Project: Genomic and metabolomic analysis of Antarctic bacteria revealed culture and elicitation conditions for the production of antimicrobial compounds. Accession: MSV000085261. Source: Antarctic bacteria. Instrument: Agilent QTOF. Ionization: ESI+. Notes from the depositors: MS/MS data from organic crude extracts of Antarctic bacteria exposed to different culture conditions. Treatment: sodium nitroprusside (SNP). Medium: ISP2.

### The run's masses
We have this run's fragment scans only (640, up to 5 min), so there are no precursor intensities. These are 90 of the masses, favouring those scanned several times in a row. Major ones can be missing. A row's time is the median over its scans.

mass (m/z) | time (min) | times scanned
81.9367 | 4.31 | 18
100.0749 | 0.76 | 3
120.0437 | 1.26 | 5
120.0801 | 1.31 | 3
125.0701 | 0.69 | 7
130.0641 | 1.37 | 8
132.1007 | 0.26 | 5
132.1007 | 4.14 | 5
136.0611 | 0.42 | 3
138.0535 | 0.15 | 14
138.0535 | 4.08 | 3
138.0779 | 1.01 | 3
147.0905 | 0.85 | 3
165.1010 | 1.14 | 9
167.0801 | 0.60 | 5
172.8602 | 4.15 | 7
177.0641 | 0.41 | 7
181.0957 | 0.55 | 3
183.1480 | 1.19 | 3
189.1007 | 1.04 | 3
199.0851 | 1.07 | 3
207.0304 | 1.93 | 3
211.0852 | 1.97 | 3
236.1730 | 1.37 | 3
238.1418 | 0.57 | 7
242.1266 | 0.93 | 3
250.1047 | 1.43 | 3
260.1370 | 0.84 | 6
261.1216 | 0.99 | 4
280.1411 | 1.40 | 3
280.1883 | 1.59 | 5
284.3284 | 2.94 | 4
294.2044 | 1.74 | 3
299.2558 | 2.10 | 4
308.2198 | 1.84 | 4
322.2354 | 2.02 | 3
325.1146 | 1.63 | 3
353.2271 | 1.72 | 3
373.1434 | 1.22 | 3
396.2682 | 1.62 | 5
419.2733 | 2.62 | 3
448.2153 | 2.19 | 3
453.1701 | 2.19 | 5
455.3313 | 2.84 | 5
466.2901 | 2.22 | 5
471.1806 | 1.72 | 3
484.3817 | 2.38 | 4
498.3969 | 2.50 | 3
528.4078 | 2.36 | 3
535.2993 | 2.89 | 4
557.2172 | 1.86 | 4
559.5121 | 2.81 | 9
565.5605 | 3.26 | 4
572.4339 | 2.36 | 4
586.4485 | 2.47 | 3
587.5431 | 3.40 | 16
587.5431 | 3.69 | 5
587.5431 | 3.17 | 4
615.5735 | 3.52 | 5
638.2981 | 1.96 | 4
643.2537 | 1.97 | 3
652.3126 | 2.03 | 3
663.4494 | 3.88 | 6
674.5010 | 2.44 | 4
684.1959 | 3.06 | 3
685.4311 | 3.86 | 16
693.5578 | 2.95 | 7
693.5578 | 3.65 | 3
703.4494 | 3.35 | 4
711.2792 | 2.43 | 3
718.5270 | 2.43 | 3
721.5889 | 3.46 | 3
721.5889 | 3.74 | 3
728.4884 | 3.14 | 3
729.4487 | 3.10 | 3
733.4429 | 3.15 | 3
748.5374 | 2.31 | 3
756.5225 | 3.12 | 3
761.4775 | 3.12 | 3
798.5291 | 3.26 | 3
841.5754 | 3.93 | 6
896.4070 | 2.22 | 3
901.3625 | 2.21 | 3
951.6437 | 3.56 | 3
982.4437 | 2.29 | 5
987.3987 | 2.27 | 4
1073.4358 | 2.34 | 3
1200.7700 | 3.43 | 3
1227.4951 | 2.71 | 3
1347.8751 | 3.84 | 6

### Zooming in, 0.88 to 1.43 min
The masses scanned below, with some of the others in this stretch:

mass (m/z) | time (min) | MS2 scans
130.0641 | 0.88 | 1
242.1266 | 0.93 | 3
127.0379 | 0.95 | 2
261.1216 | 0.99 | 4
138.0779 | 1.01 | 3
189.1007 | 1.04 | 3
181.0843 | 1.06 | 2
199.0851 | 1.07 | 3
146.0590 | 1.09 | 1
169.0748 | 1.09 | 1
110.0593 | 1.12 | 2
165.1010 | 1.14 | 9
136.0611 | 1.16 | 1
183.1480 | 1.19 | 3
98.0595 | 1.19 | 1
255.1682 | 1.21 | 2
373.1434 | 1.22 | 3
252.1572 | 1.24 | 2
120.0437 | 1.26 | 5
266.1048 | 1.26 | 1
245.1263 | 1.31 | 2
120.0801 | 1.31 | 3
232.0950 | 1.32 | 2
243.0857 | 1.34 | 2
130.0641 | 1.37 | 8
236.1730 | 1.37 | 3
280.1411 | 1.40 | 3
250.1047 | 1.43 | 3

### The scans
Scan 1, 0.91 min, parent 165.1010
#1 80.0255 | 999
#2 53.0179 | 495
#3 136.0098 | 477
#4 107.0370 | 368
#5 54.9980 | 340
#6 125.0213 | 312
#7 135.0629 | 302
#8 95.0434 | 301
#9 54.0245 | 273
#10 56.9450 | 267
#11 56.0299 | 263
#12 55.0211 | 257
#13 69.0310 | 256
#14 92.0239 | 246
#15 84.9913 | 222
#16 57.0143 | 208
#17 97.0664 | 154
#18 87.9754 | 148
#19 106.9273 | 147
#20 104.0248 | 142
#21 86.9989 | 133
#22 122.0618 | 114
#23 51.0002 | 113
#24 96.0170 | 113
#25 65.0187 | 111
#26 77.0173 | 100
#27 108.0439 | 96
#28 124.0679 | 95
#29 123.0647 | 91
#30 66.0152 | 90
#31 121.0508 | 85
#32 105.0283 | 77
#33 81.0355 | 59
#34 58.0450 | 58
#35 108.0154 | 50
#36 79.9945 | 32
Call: Best ion formula, uncertain: C9H13N2O+. A better scan would help confirm this. Much of the strong signal is not assigned to this ion.

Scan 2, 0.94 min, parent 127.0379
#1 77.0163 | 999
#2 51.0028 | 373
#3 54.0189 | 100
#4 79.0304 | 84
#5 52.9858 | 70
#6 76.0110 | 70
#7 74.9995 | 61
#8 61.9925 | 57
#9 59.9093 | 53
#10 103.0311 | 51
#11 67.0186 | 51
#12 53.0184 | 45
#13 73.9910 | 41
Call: Best ion formula, uncertain: C6H7O3+. A better scan would help confirm this. Much of the strong signal is not assigned to this ion.

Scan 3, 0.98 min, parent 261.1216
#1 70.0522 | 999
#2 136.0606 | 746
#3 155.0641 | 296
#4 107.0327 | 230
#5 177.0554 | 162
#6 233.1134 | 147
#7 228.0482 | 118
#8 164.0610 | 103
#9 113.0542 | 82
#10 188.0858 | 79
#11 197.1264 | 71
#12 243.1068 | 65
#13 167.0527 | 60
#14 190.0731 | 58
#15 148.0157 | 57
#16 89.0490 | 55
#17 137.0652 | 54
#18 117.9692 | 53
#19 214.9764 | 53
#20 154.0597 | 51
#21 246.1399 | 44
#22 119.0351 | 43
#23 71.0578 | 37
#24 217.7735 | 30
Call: The ion is C14H17N2O3+. A better scan would help confirm this.

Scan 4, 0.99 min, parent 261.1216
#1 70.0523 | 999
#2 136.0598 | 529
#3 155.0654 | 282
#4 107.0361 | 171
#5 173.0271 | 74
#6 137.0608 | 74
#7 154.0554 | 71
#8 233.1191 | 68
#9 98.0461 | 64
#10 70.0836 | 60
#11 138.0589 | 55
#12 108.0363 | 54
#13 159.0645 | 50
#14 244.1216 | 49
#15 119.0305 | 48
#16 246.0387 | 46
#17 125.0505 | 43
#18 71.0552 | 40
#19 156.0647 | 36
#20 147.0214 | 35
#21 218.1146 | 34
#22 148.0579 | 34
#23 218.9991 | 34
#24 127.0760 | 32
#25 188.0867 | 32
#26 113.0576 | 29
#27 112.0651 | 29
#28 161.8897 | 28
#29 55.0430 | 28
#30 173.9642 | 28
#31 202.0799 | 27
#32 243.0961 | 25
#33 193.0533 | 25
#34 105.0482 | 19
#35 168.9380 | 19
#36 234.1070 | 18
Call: [M+H]+ of C14H16N2O3; a weak lead is cyclo(tyrosyl-prolyl), O=C1NC(Cc2ccc(O)cc2)C(=O)N2CCCC12 or something close to it. A better scan would help confirm this.

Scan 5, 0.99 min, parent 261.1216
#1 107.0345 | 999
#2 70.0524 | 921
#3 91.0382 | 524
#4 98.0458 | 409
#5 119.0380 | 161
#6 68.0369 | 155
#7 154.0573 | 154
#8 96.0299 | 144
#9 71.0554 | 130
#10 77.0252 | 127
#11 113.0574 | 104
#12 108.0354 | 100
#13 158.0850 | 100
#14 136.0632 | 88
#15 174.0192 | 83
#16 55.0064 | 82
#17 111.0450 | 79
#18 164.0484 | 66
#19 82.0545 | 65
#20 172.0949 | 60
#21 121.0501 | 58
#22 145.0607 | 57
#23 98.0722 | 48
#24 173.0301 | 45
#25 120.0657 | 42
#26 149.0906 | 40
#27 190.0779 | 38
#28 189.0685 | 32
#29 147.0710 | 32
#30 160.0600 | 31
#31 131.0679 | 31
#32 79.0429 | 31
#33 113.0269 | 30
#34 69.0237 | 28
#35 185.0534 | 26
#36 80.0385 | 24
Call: The ion is C14H17N2O3+. A better scan would help confirm this.
Fragment ions:
  91.0382 C3H7O3+ (loss of C11H10N2)
  111.0450 C6H7O2+ (loss of C8H10N2O)
  120.0657 C4H10NO3+ (loss of C10H7N)
  145.0607 C5H9N2O3+ (loss of C9H8)
  172.0949 C8H14NO3+ (loss of C6H3N)

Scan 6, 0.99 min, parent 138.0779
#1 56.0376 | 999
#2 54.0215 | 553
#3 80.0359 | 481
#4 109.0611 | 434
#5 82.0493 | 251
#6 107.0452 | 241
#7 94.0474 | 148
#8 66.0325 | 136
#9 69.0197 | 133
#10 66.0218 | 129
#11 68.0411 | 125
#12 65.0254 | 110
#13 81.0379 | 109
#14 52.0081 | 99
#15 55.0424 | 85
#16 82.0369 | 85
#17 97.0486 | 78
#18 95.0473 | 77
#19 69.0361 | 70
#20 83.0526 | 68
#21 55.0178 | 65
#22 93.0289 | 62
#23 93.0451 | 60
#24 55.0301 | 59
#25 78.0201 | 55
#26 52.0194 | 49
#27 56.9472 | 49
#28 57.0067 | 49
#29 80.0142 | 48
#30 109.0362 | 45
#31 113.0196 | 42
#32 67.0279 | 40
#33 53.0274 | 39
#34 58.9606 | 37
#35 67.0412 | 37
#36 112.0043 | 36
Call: By mass alone: 55.0301 C2H3N2+. Formula candidates: C5H8N5+ 0.44. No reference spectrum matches.

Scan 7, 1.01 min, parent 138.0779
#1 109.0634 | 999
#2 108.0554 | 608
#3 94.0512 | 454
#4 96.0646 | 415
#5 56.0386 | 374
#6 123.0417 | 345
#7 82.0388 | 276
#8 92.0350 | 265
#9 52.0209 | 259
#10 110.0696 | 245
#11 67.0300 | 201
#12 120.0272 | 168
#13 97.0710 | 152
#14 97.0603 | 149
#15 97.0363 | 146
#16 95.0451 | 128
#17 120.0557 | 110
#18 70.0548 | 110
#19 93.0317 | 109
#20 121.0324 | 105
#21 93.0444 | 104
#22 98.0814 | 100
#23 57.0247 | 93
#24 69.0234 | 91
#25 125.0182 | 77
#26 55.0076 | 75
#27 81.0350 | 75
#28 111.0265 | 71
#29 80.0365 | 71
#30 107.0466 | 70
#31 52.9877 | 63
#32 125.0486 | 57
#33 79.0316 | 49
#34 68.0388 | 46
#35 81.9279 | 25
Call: By mass alone: 67.0300 C3H3N2+. Formula candidates: C5H8N5+ 0.32. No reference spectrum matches.

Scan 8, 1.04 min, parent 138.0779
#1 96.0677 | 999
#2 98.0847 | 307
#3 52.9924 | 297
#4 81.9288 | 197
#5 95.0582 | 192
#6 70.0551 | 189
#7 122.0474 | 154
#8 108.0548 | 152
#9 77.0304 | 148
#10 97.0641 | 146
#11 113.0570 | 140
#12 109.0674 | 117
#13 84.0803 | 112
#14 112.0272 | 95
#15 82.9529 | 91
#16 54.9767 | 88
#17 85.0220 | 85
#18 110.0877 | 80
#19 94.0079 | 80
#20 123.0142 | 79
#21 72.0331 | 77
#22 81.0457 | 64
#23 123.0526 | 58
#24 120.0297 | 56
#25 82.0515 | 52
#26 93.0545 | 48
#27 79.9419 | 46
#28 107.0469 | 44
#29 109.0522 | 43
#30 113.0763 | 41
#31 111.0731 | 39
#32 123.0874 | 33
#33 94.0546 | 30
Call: Losses from the precursor: C2H2O to 96.0677. By mass alone: 84.0803 C5H10N+, 81.0457 C4H5N2+. No formula scored well. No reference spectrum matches.

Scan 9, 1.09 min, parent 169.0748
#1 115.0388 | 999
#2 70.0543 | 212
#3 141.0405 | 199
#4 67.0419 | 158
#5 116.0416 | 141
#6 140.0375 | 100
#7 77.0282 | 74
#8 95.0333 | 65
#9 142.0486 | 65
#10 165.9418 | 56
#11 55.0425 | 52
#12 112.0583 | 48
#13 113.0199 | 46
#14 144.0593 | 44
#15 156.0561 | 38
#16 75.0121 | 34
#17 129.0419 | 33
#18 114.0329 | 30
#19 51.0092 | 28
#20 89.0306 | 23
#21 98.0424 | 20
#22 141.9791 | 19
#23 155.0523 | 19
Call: The ion is C11H9N2+. A better scan would help confirm this. Much of the strong signal is not assigned to this ion.

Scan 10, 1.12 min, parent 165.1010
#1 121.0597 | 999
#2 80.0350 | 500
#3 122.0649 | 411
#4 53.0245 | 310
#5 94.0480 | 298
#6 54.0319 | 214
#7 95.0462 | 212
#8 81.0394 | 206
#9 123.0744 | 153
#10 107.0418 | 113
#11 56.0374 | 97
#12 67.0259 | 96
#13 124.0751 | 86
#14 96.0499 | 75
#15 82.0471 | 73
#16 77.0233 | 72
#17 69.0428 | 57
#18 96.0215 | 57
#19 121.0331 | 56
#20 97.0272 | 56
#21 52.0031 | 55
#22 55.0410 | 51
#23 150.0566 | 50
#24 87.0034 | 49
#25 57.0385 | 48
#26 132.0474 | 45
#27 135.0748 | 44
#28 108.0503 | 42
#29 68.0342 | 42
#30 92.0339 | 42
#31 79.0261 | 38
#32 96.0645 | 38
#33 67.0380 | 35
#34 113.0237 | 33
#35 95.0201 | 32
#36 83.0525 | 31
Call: Best ion formula, uncertain: C9H13N2O+. A better scan would help confirm this. Much of the strong signal is not assigned to this ion.

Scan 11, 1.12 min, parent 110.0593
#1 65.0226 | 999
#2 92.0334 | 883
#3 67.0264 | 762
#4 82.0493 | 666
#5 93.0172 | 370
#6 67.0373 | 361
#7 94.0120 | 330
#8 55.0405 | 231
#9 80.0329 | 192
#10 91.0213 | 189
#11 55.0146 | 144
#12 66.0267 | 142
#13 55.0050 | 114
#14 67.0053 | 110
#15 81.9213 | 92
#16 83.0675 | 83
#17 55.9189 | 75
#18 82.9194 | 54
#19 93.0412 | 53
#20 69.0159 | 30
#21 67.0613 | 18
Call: The ion is C6H8NO+. A better scan would help confirm this. Much of the strong signal is not assigned to this ion.

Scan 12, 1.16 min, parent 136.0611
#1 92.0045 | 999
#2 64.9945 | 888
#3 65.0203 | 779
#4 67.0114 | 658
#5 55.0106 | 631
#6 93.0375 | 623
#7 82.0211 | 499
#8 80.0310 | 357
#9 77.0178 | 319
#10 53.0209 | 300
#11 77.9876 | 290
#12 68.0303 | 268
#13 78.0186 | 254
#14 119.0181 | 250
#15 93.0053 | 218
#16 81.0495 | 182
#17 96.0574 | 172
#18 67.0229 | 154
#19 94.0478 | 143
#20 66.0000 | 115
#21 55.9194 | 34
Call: Best ion formula, uncertain: C5H6N5+. A better scan would help confirm this. Much of the strong signal is not assigned to this ion.

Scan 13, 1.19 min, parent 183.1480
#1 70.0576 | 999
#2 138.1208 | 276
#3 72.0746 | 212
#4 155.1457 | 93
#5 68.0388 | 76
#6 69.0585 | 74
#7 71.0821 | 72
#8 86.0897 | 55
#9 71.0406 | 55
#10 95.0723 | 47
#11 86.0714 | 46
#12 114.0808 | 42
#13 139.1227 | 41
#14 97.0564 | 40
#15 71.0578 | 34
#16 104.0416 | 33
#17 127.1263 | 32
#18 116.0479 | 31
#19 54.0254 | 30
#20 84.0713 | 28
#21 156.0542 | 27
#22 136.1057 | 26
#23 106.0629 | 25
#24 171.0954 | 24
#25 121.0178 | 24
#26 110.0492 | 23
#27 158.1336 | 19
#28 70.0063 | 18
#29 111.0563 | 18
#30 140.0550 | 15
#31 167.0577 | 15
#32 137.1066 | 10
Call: The ion is C10H19N2O+. A better scan would help confirm this. Much of the strong signal is not assigned to this ion.

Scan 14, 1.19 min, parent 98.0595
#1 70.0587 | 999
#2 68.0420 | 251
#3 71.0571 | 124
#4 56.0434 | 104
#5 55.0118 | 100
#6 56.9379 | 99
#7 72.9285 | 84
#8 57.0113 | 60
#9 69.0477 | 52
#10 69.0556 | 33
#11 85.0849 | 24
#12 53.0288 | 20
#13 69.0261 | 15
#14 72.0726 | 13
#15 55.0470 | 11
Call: The ion is C5H8NO+. A better scan would help confirm this. Much of the strong signal is not assigned to this ion.

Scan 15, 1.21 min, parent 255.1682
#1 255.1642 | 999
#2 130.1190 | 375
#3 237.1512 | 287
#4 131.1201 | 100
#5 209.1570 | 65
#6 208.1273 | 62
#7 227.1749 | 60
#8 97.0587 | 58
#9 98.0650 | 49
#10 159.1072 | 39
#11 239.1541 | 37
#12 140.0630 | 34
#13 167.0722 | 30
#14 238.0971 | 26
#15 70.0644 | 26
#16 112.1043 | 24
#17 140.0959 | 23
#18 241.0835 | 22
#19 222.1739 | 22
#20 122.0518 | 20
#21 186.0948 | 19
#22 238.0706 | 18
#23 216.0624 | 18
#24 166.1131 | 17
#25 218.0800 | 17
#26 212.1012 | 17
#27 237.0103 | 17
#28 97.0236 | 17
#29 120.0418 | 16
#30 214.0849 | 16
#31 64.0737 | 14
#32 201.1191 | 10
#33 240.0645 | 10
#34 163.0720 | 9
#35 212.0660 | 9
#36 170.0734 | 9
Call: Losses from the precursor: CO to 227.1749. By mass alone: 70.0644 C4H8N+. No formula scored well. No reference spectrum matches.

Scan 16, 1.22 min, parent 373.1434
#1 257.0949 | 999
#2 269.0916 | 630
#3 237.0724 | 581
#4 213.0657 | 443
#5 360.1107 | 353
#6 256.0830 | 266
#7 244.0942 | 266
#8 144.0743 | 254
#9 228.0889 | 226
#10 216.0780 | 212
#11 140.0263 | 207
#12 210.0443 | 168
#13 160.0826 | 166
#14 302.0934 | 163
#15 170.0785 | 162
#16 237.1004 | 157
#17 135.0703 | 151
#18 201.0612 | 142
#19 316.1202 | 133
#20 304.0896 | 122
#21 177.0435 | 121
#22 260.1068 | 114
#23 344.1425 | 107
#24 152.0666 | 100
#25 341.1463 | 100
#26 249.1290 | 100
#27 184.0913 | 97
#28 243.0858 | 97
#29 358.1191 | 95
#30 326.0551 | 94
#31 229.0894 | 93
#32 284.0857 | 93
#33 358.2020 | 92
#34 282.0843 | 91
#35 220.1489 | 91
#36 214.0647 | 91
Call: No formula scored well. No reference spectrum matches.

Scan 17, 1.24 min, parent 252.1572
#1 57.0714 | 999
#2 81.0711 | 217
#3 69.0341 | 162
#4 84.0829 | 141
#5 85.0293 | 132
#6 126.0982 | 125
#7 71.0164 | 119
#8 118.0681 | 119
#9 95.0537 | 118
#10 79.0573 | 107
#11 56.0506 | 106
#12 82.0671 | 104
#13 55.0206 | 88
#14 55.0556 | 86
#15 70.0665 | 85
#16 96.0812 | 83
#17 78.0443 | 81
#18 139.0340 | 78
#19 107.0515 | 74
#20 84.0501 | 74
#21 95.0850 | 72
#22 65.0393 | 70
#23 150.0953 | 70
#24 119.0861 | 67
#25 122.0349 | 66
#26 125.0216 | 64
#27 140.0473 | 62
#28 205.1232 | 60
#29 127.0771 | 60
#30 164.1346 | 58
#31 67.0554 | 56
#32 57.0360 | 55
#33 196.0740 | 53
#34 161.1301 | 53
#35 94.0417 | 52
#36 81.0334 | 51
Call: Best ion formula, uncertain: C14H22NO3+. Much of the strong signal is not assigned to this ion.

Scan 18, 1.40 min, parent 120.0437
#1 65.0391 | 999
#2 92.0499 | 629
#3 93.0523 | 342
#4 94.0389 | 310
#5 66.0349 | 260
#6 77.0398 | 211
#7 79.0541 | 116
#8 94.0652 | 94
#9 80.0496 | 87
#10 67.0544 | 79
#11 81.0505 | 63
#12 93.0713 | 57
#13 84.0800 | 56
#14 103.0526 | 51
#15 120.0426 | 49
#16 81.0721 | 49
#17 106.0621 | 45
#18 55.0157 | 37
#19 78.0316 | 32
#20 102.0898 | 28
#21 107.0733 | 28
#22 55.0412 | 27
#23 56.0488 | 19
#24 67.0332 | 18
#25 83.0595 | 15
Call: C7H6NO+; most likely C7H5NO as [M+H]+. No structure assigned. A better scan would help confirm this.
Fragment ions:
  65.0391 C5H5+ (loss of C2HNO)
  66.0349 C4H4N+ (loss of C3H2O)
  77.0398 C6H5+ (loss of HNCO)
  92.0499 C6H6N+ (loss of CO)
  120.0426 C7H6NO+ precursor
Possible structures for C7H5NO [M+H]+ (probability):
  Benzoxazole, c1ccc2ocnc2c1, p=20%
  Phenyl isocyanate, O=C=Nc1ccccc1, p=6%
  8-azabicyclo[5.1.0]octa-1(7),3,5-trien-2-one, O=c1ccccc2c1N2, p=4%
  none of these, p=70%

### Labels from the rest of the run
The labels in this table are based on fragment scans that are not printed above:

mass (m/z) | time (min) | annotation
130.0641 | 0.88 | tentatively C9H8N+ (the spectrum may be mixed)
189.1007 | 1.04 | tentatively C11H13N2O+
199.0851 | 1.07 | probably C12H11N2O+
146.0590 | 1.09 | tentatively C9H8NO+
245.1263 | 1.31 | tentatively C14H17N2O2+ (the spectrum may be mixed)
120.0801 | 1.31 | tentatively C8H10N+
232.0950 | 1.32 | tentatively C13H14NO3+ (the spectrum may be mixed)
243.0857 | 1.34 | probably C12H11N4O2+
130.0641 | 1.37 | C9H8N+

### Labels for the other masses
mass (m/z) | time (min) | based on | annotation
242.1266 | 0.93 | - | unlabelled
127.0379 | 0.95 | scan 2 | tentatively C6H7O3+ (the spectrum may be mixed)
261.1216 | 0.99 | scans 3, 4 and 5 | tentatively cyclo(tyrosyl-prolyl) or an isomer, C14H16N2O3 [M+H]+
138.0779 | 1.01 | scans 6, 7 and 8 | unlabelled
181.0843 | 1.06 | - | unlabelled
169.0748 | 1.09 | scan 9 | probably C11H9N2+ (the spectrum may be mixed)
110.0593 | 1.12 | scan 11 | probably C6H8NO+ (the spectrum may be mixed)
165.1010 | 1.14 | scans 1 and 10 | tentatively C9H13N2O+ (the spectrum may be mixed)
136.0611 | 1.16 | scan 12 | tentatively C5H6N5+ (the spectrum may be mixed)
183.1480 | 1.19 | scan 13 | probably C10H19N2O+ (the spectrum may be mixed)
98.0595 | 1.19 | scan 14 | probably C5H8NO+ (the spectrum may be mixed)
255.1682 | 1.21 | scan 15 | unlabelled
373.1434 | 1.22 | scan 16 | unlabelled
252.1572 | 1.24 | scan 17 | tentatively C14H22NO3+ (the spectrum may be mixed)
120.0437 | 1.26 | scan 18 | probably C7H5NO [M+H]+
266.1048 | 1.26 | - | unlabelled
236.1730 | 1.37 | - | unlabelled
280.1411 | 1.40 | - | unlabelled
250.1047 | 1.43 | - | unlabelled